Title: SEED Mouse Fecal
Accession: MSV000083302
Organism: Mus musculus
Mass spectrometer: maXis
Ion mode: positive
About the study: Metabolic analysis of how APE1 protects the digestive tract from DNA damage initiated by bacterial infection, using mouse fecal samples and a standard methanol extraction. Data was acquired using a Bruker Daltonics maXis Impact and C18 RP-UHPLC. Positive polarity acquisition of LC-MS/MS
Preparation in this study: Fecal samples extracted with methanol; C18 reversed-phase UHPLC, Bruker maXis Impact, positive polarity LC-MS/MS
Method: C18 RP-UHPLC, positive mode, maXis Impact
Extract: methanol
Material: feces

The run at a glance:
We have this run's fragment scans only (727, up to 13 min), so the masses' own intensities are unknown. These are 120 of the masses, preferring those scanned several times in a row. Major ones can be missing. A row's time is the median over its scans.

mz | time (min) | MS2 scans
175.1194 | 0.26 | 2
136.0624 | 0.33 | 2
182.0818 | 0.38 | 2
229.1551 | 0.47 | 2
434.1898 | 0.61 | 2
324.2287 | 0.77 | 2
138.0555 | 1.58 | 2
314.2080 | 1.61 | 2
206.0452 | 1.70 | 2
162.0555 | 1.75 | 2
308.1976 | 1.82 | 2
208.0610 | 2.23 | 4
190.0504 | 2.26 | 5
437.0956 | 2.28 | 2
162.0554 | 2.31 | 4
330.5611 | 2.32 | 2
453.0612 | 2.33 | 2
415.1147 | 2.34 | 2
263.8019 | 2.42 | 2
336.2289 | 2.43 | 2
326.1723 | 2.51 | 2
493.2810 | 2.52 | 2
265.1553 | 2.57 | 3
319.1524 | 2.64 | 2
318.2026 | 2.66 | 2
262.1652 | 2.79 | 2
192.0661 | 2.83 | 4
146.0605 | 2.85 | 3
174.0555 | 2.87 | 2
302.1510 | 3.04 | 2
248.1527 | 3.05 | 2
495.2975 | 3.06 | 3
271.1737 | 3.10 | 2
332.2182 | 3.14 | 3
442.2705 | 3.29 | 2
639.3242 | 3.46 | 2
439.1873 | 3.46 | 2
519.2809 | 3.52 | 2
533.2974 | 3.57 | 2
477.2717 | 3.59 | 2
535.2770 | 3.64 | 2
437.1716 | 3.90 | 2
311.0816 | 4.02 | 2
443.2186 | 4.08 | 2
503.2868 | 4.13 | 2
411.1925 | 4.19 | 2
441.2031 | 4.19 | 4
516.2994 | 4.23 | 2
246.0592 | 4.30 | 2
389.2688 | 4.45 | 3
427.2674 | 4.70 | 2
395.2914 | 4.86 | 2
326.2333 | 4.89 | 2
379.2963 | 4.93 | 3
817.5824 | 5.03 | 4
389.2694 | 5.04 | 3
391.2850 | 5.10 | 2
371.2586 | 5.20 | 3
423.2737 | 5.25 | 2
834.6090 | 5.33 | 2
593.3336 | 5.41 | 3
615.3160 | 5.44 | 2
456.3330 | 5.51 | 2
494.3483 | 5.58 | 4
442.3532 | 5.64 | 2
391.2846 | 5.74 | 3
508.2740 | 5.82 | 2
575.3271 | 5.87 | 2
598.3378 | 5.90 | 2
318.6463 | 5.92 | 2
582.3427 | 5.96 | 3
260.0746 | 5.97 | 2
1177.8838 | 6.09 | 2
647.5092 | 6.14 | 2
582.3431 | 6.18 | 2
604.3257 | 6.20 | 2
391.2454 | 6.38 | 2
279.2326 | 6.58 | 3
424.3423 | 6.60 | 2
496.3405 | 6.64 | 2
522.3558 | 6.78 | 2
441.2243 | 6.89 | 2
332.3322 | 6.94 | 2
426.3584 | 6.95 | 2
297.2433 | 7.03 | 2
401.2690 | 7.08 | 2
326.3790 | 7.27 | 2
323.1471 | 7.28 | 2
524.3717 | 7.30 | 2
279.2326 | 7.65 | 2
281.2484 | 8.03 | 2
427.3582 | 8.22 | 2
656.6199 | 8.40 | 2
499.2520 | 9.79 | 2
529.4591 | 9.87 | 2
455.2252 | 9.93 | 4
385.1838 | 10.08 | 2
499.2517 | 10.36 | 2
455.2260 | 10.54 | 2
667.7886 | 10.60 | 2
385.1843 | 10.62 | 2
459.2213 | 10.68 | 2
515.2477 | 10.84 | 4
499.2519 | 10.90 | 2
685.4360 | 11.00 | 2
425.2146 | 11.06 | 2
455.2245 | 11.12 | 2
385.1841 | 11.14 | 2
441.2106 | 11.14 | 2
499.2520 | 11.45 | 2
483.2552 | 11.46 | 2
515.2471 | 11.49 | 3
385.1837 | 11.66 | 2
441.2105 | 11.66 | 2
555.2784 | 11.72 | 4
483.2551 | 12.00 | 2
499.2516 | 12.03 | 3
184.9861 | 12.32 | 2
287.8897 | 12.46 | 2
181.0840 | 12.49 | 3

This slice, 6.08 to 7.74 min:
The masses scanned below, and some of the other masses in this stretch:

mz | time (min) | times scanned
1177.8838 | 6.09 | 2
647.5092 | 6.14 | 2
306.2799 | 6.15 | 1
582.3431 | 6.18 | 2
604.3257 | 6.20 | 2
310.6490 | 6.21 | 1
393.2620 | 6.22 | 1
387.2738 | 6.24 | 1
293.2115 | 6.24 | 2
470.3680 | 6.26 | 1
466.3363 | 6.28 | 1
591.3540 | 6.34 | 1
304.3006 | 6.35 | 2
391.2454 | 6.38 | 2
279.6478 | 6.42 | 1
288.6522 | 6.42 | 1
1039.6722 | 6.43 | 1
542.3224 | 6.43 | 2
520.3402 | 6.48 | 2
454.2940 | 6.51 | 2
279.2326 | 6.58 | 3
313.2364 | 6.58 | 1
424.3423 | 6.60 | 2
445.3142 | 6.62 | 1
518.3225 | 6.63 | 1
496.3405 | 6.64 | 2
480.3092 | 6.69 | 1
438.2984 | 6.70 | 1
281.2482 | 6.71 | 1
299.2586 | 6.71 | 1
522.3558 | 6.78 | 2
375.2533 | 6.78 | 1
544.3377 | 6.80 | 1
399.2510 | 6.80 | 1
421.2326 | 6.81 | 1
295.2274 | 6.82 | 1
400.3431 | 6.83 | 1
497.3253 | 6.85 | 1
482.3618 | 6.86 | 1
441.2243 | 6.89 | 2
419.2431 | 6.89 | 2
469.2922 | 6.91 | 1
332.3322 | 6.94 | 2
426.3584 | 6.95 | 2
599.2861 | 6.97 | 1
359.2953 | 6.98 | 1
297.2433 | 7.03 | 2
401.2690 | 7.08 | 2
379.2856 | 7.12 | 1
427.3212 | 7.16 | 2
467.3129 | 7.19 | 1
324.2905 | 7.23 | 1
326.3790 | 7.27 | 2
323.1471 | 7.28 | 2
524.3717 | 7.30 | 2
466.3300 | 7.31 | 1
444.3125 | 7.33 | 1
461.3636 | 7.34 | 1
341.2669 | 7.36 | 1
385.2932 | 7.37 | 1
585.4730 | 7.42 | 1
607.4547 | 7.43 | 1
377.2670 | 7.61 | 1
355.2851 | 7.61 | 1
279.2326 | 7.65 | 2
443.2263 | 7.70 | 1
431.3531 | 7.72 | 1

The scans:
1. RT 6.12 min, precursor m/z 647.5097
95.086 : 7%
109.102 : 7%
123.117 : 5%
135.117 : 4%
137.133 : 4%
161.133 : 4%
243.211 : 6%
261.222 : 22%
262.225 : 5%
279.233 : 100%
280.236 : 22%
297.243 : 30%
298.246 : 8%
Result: Ion formula probably C36H71O9+.
Peaks: 95.086 C7H11+; 109.102 C8H13+; 123.117 C9H15+; 135.117 C10H15+; 137.133 C10H17+; 161.133 C12H17+; 243.211 C18H27+; 261.222 C18H29O+; 279.233 C18H31O2+; 297.243 C18H33O3+

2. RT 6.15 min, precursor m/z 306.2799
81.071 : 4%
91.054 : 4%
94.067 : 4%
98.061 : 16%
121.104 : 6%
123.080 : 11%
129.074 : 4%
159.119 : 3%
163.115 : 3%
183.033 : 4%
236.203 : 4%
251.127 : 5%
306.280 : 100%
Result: Ion formula probably C20H36NO+.

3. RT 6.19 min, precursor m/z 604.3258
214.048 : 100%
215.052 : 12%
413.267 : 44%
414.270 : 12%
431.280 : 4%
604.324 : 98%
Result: Ion formula probably C34H47NNaO7+.
Candidates for C34H47NO7 [M+Na]+, with the chance of each: CC(CCC(=O)O)C1CCC2C3C(O)CC4CC(OC(=O)CC5C(=O)Nc6ccccc65)CCC4(C)C3CC(O)C12C (in silico): 0.23; something else: 0.77
Peaks: 214.048 C10H9NNaO3+; 413.267 C24H38NaO4+; 604.324 C34H47NNaO7+ (precursor)

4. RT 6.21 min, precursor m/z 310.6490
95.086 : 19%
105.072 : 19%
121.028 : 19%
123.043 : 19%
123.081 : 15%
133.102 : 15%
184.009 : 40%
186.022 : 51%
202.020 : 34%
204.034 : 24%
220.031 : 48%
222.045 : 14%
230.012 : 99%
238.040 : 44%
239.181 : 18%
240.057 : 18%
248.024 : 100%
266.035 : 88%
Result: Fragments with one fitting formula: 95.086 C7H11+.

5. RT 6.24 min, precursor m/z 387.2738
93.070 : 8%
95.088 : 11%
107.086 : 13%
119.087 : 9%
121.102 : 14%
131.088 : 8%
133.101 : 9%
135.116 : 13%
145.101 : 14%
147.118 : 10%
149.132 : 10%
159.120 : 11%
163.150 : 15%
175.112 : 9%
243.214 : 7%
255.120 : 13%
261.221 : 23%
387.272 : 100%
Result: Fragments with one fitting formula: 145.101 C11H13+, 121.102 C9H13+, 107.086 C8H11+, 93.070 C7H9+.

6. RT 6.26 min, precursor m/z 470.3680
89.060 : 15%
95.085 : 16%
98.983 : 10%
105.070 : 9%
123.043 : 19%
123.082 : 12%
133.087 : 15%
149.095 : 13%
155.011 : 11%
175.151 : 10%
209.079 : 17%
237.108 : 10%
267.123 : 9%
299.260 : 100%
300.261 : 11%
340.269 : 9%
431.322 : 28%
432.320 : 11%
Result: Fragments with one fitting formula: 105.070 C8H9+, 89.060 C4H9O2+.

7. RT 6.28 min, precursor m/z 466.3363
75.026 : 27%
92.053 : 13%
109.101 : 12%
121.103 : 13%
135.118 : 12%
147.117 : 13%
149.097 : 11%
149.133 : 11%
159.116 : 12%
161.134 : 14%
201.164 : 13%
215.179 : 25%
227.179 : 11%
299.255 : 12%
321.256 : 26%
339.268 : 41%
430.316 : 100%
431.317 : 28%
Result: Tentatively CSCCNC(=O)CCC(C)C1CCC2C3CCC4CC(O)CCC4(C)C3CC(O)C12C (C27H47NO3S, [M+H]+). Likely class: Steroids and steroid derivatives.
Candidates for C27H47NO3S [M+H]+, with the chance of each: CSCCNC(=O)CCC(C)C1CCC2C3CCC4CC(O)CCC4(C)C3CC(O)C12C: 0.55; CSCCNC(=O)CCC(C)C1CCC2C3C(O)CC4CC(O)CCC4(C)C3CCC12C: 0.06; something else: 0.39
Peaks: 75.026 C3H7S+; 92.053 C3H10NS+; 109.101 C8H13+; 147.117 C11H15+; 149.097 C10H13O+; 149.133 C11H17+; 201.164 C15H21+; 215.179 C16H23+; 339.268 C24H35O+; 430.316 C27H44NOS+ (2 H2O lost)

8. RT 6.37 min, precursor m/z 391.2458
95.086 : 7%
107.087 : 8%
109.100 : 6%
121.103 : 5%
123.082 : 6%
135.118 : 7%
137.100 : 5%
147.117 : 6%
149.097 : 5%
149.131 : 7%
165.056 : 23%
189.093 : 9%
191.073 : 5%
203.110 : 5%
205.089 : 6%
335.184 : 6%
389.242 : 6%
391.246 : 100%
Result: Ion formula probably C21H36NaO5+.
Peaks: 95.086 C7H11+; 123.082 C8H11O+; 135.118 C10H15+; 147.117 C11H15+; 149.097 C10H13O+; 165.056 C9H9O3+; 189.093 C12H13O2+; 335.184 C17H28NaO5+ (C4H8 lost)

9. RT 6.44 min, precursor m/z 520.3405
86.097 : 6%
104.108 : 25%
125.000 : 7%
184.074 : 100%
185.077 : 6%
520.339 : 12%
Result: [M+H]+ of LPC 18:2, C26H50NO7P (rule-based lipid annotation).
Peaks: 86.097 C5H12N+; 104.108 C5H14NO+; 125.000 C2H6O4P+; 184.074 C5H15NO4P+; 520.339 C26H51NO7P+ (precursor)

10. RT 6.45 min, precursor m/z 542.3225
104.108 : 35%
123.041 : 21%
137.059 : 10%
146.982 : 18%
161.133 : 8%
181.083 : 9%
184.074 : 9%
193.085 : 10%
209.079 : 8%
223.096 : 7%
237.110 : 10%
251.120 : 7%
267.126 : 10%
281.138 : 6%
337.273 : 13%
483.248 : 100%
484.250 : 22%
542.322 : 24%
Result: Appears at about the same time as scan 9, and together they fit one molecule, C26H50NO7P, as [M+H]+ there and [M+Na]+ here. So this ion is probably C26H50NNaO7P+.

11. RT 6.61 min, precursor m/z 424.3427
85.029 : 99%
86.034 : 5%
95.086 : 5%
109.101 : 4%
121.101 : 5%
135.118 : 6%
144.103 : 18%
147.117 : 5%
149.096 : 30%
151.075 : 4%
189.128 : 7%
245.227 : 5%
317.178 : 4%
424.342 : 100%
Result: Composition C25H46NO4+; not identified further. Likely class: Fatty Acyls. This scan alone may not settle the call.
Peaks: 85.029 C4H5O2+; 95.086 C7H11+; 109.101 C8H13+; 121.101 C9H13+; 144.103 C7H14NO2+; 147.117 C11H15+; 149.096 C10H13O+; 151.075 C9H11O2+; 189.128 C13H17O+; 245.227 C18H29+; 424.342 C25H46NO4+ (precursor)

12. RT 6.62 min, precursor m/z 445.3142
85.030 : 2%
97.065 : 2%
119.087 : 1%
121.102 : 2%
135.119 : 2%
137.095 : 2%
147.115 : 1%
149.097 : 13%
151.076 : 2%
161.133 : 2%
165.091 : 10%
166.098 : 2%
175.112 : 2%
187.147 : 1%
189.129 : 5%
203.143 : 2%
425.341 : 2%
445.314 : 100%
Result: Fragments with one fitting formula: 166.098 C8H12N3O+, 161.133 C12H17+, 151.076 C9H11O2+, 149.097 C10H13O+, 97.065 C6H9O+.

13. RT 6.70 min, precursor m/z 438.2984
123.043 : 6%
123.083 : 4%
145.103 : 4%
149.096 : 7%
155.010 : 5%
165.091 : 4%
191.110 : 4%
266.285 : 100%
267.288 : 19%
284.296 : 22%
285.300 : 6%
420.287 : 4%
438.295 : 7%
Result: Tentatively the lipid LPE O-16:1 (C21H44NO6P, [M+H]+). This scan alone may not settle the call.
Peaks: 149.096 C10H13O+; 155.010 C3H8O5P+; 165.091 C10H13O2+; 266.285 C18H36N+; 284.296 C18H38NO+; 438.295 C21H45NO6P+ (precursor)

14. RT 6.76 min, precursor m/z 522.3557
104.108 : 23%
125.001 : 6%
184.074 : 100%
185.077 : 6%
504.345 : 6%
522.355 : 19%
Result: [M+H]+ of LPC 18:1, C26H52NO7P (rule-based lipid annotation). The chain is known only by its carbons and double bonds.
Peaks: 104.108 C5H14NO+; 125.001 C2H6O4P+; 184.074 C5H15NO4P+; 522.355 C26H53NO7P+ (precursor)

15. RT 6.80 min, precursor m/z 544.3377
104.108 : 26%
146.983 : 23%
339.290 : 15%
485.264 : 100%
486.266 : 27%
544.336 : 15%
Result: Comes out with scan 14, and the two masses fit one molecule, C26H52NO7P, as [M+H]+ there and [M+Na]+ here. That would make the ion C26H52NNaO7P+.

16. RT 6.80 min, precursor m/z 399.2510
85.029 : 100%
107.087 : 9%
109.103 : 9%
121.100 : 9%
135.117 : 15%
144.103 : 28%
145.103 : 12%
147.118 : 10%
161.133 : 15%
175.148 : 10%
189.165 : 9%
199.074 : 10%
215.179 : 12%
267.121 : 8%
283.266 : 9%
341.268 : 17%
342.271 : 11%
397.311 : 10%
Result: Ion formula probably C23H36NaO4+.
Peaks: 85.029 C4H5O2+; 107.087 C8H11+; 135.117 C10H15+; 145.103 C11H13+; 147.118 C11H15+; 161.133 C12H17+; 189.165 C14H21+; 199.074 C11H12NaO2+

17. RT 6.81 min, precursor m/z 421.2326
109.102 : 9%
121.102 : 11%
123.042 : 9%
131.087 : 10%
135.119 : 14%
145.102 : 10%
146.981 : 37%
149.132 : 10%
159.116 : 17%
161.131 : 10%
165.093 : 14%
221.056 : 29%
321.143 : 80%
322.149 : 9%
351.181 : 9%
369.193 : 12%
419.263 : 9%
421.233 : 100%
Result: Ion formula probably C18H39NaO7P+.

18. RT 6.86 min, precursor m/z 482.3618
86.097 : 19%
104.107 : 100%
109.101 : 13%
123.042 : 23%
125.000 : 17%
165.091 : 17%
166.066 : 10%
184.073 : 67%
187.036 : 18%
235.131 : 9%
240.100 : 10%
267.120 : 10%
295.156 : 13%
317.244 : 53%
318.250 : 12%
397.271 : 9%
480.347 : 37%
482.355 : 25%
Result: Tentatively the lipid LPC O-16:0 (C24H52NO6P, [M+H]+).
Peaks: 86.097 C5H12N+; 104.107 C5H14NO+; 109.101 C8H13+; 125.000 C2H6O4P+; 165.091 C10H13O2+; 184.073 C5H15NO4P+; 240.100 C8H19NO5P+

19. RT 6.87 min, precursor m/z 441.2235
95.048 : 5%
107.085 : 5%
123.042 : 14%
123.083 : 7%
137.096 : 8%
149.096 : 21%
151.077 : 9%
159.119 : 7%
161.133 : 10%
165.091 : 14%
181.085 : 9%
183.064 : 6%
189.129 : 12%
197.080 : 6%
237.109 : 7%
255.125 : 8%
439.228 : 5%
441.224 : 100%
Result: Ion formula probably C24H34NaO6+. This scan alone may not settle the call.
Peaks: 107.085 C8H11+; 123.042 C5H8NaO2+; 137.096 C9H13O+; 149.096 C10H13O+; 151.077 C9H11O2+; 161.133 C12H17+; 165.091 C10H13O2+; 181.085 C8H14NaO3+; 183.064 C7H12NaO4+; 255.125 C13H19O5+; 441.224 C24H34NaO6+ (precursor)

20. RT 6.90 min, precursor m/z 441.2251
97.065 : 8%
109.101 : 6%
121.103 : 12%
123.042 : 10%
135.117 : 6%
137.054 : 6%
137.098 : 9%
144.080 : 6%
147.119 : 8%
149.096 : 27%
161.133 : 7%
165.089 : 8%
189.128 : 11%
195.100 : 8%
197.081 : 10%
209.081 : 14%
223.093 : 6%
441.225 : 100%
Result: Ion formula probably C24H34NaO6+.
Peaks: 97.065 C6H9O+; 109.101 C8H13+; 121.103 C9H13+; 123.042 C5H8NaO2+; 135.117 C10H15+; 137.098 C9H13O+; 149.096 C10H13O+; 161.133 C12H17+; 165.089 C8H14NaO2+; 189.128 C13H17O+; 195.100 C9H16NaO3+; 209.081 C11H13O4+; 441.225 C24H34NaO6+ (precursor)

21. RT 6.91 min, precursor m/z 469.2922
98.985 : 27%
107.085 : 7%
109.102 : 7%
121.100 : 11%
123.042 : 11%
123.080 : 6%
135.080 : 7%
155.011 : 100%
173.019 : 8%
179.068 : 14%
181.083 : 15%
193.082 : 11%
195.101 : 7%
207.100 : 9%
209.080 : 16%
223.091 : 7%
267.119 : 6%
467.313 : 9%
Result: Likely the lipid LPG O-16:1 (C22H45O8P, [M+H]+).
Peaks: 98.985 H4O4P+; 107.085 C8H11+; 109.102 C8H13+; 123.080 C8H11O+; 135.080 C9H11O+; 155.011 C3H8O5P+

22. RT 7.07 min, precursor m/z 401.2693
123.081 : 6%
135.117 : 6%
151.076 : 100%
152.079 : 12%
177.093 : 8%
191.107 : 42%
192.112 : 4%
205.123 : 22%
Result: Tentatively 11'-carboxy-gamma-tocotrienol, CC(=CCCC1(C)CCc2cc(O)c(C)c(C)c2O1)CCC=C(C)CCC(=O)O (C25H36O4, [M+H]+). Likely class: Prenol lipids.
Candidates for C25H36O4 [M+H]+, with the chance of each: 11'-carboxy-gamma-tocotrienol, CC(=CCCC1(C)CCc2cc(O)c(C)c(C)c2O1)CCC=C(C)CCC(=O)O: 0.57; something else: 0.43
Peaks: 123.081 C8H11O+; 135.117 C10H15+; 151.076 C9H11O2+; 177.093 C11H13O2+; 191.107 C12H15O2+; 205.123 C13H17O2+

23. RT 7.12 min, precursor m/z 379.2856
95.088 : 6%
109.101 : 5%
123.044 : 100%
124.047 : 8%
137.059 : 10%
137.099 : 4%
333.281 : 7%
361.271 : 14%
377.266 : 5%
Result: Composition C23H39O4+; not identified further. This scan alone may not settle the call.
Peaks: 109.101 C8H13+; 123.044 C7H7O2+; 137.059 C8H9O2+; 333.281 C22H37O2+ (CH2O2 lost)

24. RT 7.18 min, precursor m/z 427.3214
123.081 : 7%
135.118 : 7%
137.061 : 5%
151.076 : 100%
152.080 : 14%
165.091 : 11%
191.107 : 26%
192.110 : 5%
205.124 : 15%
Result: Ion formula probably C28H43O3+. Likely class: Prenol lipids.
Candidates for C28H42O3 [M+H]+, with the chance of each: 13'-Hydroxy-gamma-tocotrienol, CC(=CCCC(C)=CCCC(C)=CCCC1(C)CCc2cc(O)c(C)c(C)c2O1)CO: 0.30; something else: 0.70
Peaks: 123.081 C8H11O+; 135.118 C10H15+; 137.061 C8H9O2+; 151.076 C9H11O2+; 165.091 C10H13O2+; 191.107 C12H15O2+; 205.124 C13H17O2+

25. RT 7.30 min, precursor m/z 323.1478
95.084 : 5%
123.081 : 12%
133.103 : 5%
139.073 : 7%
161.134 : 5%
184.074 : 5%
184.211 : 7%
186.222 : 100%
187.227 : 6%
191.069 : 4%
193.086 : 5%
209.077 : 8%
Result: Ion formula probably C15H24NaO6+. The call may need more than this one scan. Much of the strong signal is not assigned to this ion.

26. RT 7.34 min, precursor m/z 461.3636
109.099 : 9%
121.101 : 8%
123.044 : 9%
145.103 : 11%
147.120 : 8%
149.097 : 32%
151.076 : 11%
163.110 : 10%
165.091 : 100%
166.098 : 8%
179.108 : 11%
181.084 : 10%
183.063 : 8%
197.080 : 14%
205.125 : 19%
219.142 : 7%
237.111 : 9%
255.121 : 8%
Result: Likely formula C29H48O4 ([M+H]+, ion C29H49O4+).
Peaks: 121.101 C9H13+; 123.044 C7H7O2+; 149.097 C10H13O+; 151.076 C9H11O2+; 165.091 C10H13O2+; 179.108 C11H15O2+

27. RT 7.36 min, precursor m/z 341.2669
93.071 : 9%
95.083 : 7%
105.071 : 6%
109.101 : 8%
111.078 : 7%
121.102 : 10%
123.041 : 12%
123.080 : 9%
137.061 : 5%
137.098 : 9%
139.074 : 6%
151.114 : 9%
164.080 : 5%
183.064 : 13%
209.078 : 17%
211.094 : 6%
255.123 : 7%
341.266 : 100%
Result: Ion formula probably C18H38NaO4+. This ion alone may not settle the call.
Peaks: 93.071 C7H9+; 105.071 C8H9+; 109.101 C8H13+; 111.078 C5H12NaO+; 121.102 C9H13+; 123.080 C8H11O+; 139.074 C6H12NaO2+; 341.266 C18H38NaO4+ (precursor)

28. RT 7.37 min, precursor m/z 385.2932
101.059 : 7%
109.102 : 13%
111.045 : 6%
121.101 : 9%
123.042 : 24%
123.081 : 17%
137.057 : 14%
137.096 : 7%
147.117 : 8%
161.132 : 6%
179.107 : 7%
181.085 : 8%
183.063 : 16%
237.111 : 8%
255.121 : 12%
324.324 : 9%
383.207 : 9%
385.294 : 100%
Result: Fragments with one fitting formula: 147.117 C11H15+, 123.081 C8H11O+, 121.101 C9H13+, 111.045 C6H7O2+, 109.102 C8H13+.

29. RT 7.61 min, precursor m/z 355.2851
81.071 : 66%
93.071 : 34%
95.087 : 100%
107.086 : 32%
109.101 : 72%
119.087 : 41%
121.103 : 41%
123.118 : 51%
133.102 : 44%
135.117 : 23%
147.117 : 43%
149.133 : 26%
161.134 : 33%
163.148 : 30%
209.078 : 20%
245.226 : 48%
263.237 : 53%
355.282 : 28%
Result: Likely formula C21H38O4 ([M+H]+, ion C21H39O4+).
Peaks: 81.071 C6H9+; 93.071 C7H9+; 95.087 C7H11+; 107.086 C8H11+; 109.101 C8H13+; 119.087 C9H11+; 121.103 C9H13+; 123.118 C9H15+; 133.102 C10H13+; 135.117 C10H15+; 147.117 C11H15+; 149.133 C11H17+; 161.134 C12H17+; 163.148 C12H19+; 355.282 C21H39O4+ (precursor)

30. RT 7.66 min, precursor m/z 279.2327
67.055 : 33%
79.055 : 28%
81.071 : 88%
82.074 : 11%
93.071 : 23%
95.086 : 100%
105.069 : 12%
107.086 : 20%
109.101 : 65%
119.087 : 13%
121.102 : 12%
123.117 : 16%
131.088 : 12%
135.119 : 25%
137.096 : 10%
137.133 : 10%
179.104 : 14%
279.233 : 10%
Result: Likely the lipid FA 18:3 (C18H30O2, [M+H]+).
Peaks: 67.055 C5H7+; 79.055 C6H7+; 81.071 C6H9+; 93.071 C7H9+; 95.086 C7H11+; 105.069 C8H9+; 107.086 C8H11+; 109.101 C8H13+; 119.087 C9H11+; 121.102 C9H13+; 123.117 C9H15+; 137.096 C9H13O+; 137.133 C10H17+; 279.233 C18H31O2+ (precursor)

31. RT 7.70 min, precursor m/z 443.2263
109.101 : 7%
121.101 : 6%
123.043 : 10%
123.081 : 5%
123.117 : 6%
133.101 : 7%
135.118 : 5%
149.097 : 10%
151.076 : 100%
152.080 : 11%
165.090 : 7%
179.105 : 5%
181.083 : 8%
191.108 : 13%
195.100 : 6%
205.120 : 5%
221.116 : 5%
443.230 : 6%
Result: Fragments with one fitting formula: 149.097 C10H13O+, 135.118 C10H15+, 123.117 C9H15+, 121.101 C9H13+, 109.101 C8H13+.

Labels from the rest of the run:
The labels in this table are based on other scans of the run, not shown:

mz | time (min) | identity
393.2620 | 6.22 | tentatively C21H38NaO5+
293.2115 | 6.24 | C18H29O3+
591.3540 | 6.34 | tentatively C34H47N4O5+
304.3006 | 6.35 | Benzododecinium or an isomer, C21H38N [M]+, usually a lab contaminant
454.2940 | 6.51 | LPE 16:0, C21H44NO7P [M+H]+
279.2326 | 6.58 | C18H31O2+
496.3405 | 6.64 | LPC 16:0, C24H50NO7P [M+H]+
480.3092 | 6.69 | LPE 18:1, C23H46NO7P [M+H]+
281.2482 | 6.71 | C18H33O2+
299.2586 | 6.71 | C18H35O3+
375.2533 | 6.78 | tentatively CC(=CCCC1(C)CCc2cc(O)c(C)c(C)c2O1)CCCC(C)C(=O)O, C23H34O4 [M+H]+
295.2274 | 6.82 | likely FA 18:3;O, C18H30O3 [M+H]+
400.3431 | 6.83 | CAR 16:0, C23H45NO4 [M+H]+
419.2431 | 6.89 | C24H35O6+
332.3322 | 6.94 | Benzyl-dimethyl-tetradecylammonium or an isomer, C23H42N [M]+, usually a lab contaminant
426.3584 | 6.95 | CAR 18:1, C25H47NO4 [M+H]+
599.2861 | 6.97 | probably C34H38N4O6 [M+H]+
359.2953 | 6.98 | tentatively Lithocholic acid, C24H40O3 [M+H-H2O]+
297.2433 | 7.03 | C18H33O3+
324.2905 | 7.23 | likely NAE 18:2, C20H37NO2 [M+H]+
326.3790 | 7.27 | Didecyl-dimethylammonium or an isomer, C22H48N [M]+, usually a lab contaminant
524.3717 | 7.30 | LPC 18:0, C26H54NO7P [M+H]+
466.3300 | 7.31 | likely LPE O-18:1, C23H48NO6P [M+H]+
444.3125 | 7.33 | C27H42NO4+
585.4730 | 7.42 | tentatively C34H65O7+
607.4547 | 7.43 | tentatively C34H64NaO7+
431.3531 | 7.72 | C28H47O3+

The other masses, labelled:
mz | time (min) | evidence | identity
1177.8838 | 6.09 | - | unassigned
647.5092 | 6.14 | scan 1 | tentatively C36H71O9+
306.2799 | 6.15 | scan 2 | tentatively C20H36NO+
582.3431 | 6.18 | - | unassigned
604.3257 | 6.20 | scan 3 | tentatively C34H47NNaO7+
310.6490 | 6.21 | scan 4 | unassigned
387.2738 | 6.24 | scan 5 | unassigned
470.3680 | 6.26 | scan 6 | unassigned
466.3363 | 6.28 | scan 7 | tentatively CSCCNC(=O)CCC(C)C1CCC2C3CCC4CC(O)CCC4(C)C3CC(O)C12C, C27H47NO3S [M+H]+
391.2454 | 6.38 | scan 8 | tentatively C21H36NaO5+
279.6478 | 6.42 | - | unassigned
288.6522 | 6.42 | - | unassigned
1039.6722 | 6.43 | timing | probably [2M+H]+ of the molecule that gives 520.3402 (LPC 18:2)
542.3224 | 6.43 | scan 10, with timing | probably [M+Na]+ of the molecule that gives 520.3402 (LPC 18:2)
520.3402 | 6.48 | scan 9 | LPC 18:2, C26H50NO7P [M+H]+
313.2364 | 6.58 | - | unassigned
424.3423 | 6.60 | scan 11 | probably C25H46NO4+
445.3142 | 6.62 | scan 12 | unassigned
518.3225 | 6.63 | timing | probably [M+Na]+ of the molecule that gives 496.3405 (LPC 16:0)
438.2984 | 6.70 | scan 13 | tentatively LPE O-16:1, C21H44NO6P [M+H]+
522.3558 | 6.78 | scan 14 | LPC 18:1, C26H52NO7P [M+H]+
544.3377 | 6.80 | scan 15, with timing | probably [M+Na]+ of the molecule that gives 522.3558 (LPC 18:1)
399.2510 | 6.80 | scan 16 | tentatively C23H36NaO4+
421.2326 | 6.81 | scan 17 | tentatively C18H39NaO7P+
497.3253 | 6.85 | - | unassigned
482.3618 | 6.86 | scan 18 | tentatively LPC O-16:0, C24H52NO6P [M+H]+
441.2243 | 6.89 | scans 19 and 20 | tentatively C24H34NaO6+
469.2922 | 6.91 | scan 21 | likely LPG O-16:1, C22H45O8P [M+H]+
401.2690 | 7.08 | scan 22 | tentatively 11'-carboxy-gamma-tocotrienol, C25H36O4 [M+H]+
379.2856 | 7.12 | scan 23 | probably C23H39O4+
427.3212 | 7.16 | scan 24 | tentatively C28H43O3+
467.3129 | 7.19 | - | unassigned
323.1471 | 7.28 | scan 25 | tentatively C15H24NaO6+ (the spectrum may be mixed)
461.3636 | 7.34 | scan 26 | probably C29H48O4 [M+H]+
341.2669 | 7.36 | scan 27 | tentatively C18H38NaO4+
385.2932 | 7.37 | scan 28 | unassigned
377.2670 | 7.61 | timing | probably [M+Na]+ of the molecule that gives 355.2851 (C21H38O4)
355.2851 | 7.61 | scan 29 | probably C21H38O4 [M+H]+
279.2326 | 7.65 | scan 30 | likely FA 18:3, C18H30O2 [M+H]+
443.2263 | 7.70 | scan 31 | unassigned

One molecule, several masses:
- At 6.48 min, 3 masses probably come from one molecule, LPC 18:2 (C26H50NO7P): 520.3402 [M+H]+, 542.3224 [M+Na]+ and 1039.6722 [2M+H]+.
- At 6.64 min, 2 masses probably come from one molecule, LPC 16:0 (C24H50NO7P): 496.3405 [M+H]+ and 518.3225 [M+Na]+.
- At 6.78 min, 2 masses probably come from one molecule, LPC 18:1 (C26H52NO7P): 522.3558 [M+H]+ and 544.3377 [M+Na]+.
- At 7.61 min, 2 masses probably come from one molecule, C21H38O4: 355.2851 [M+H]+ and 377.2670 [M+Na]+.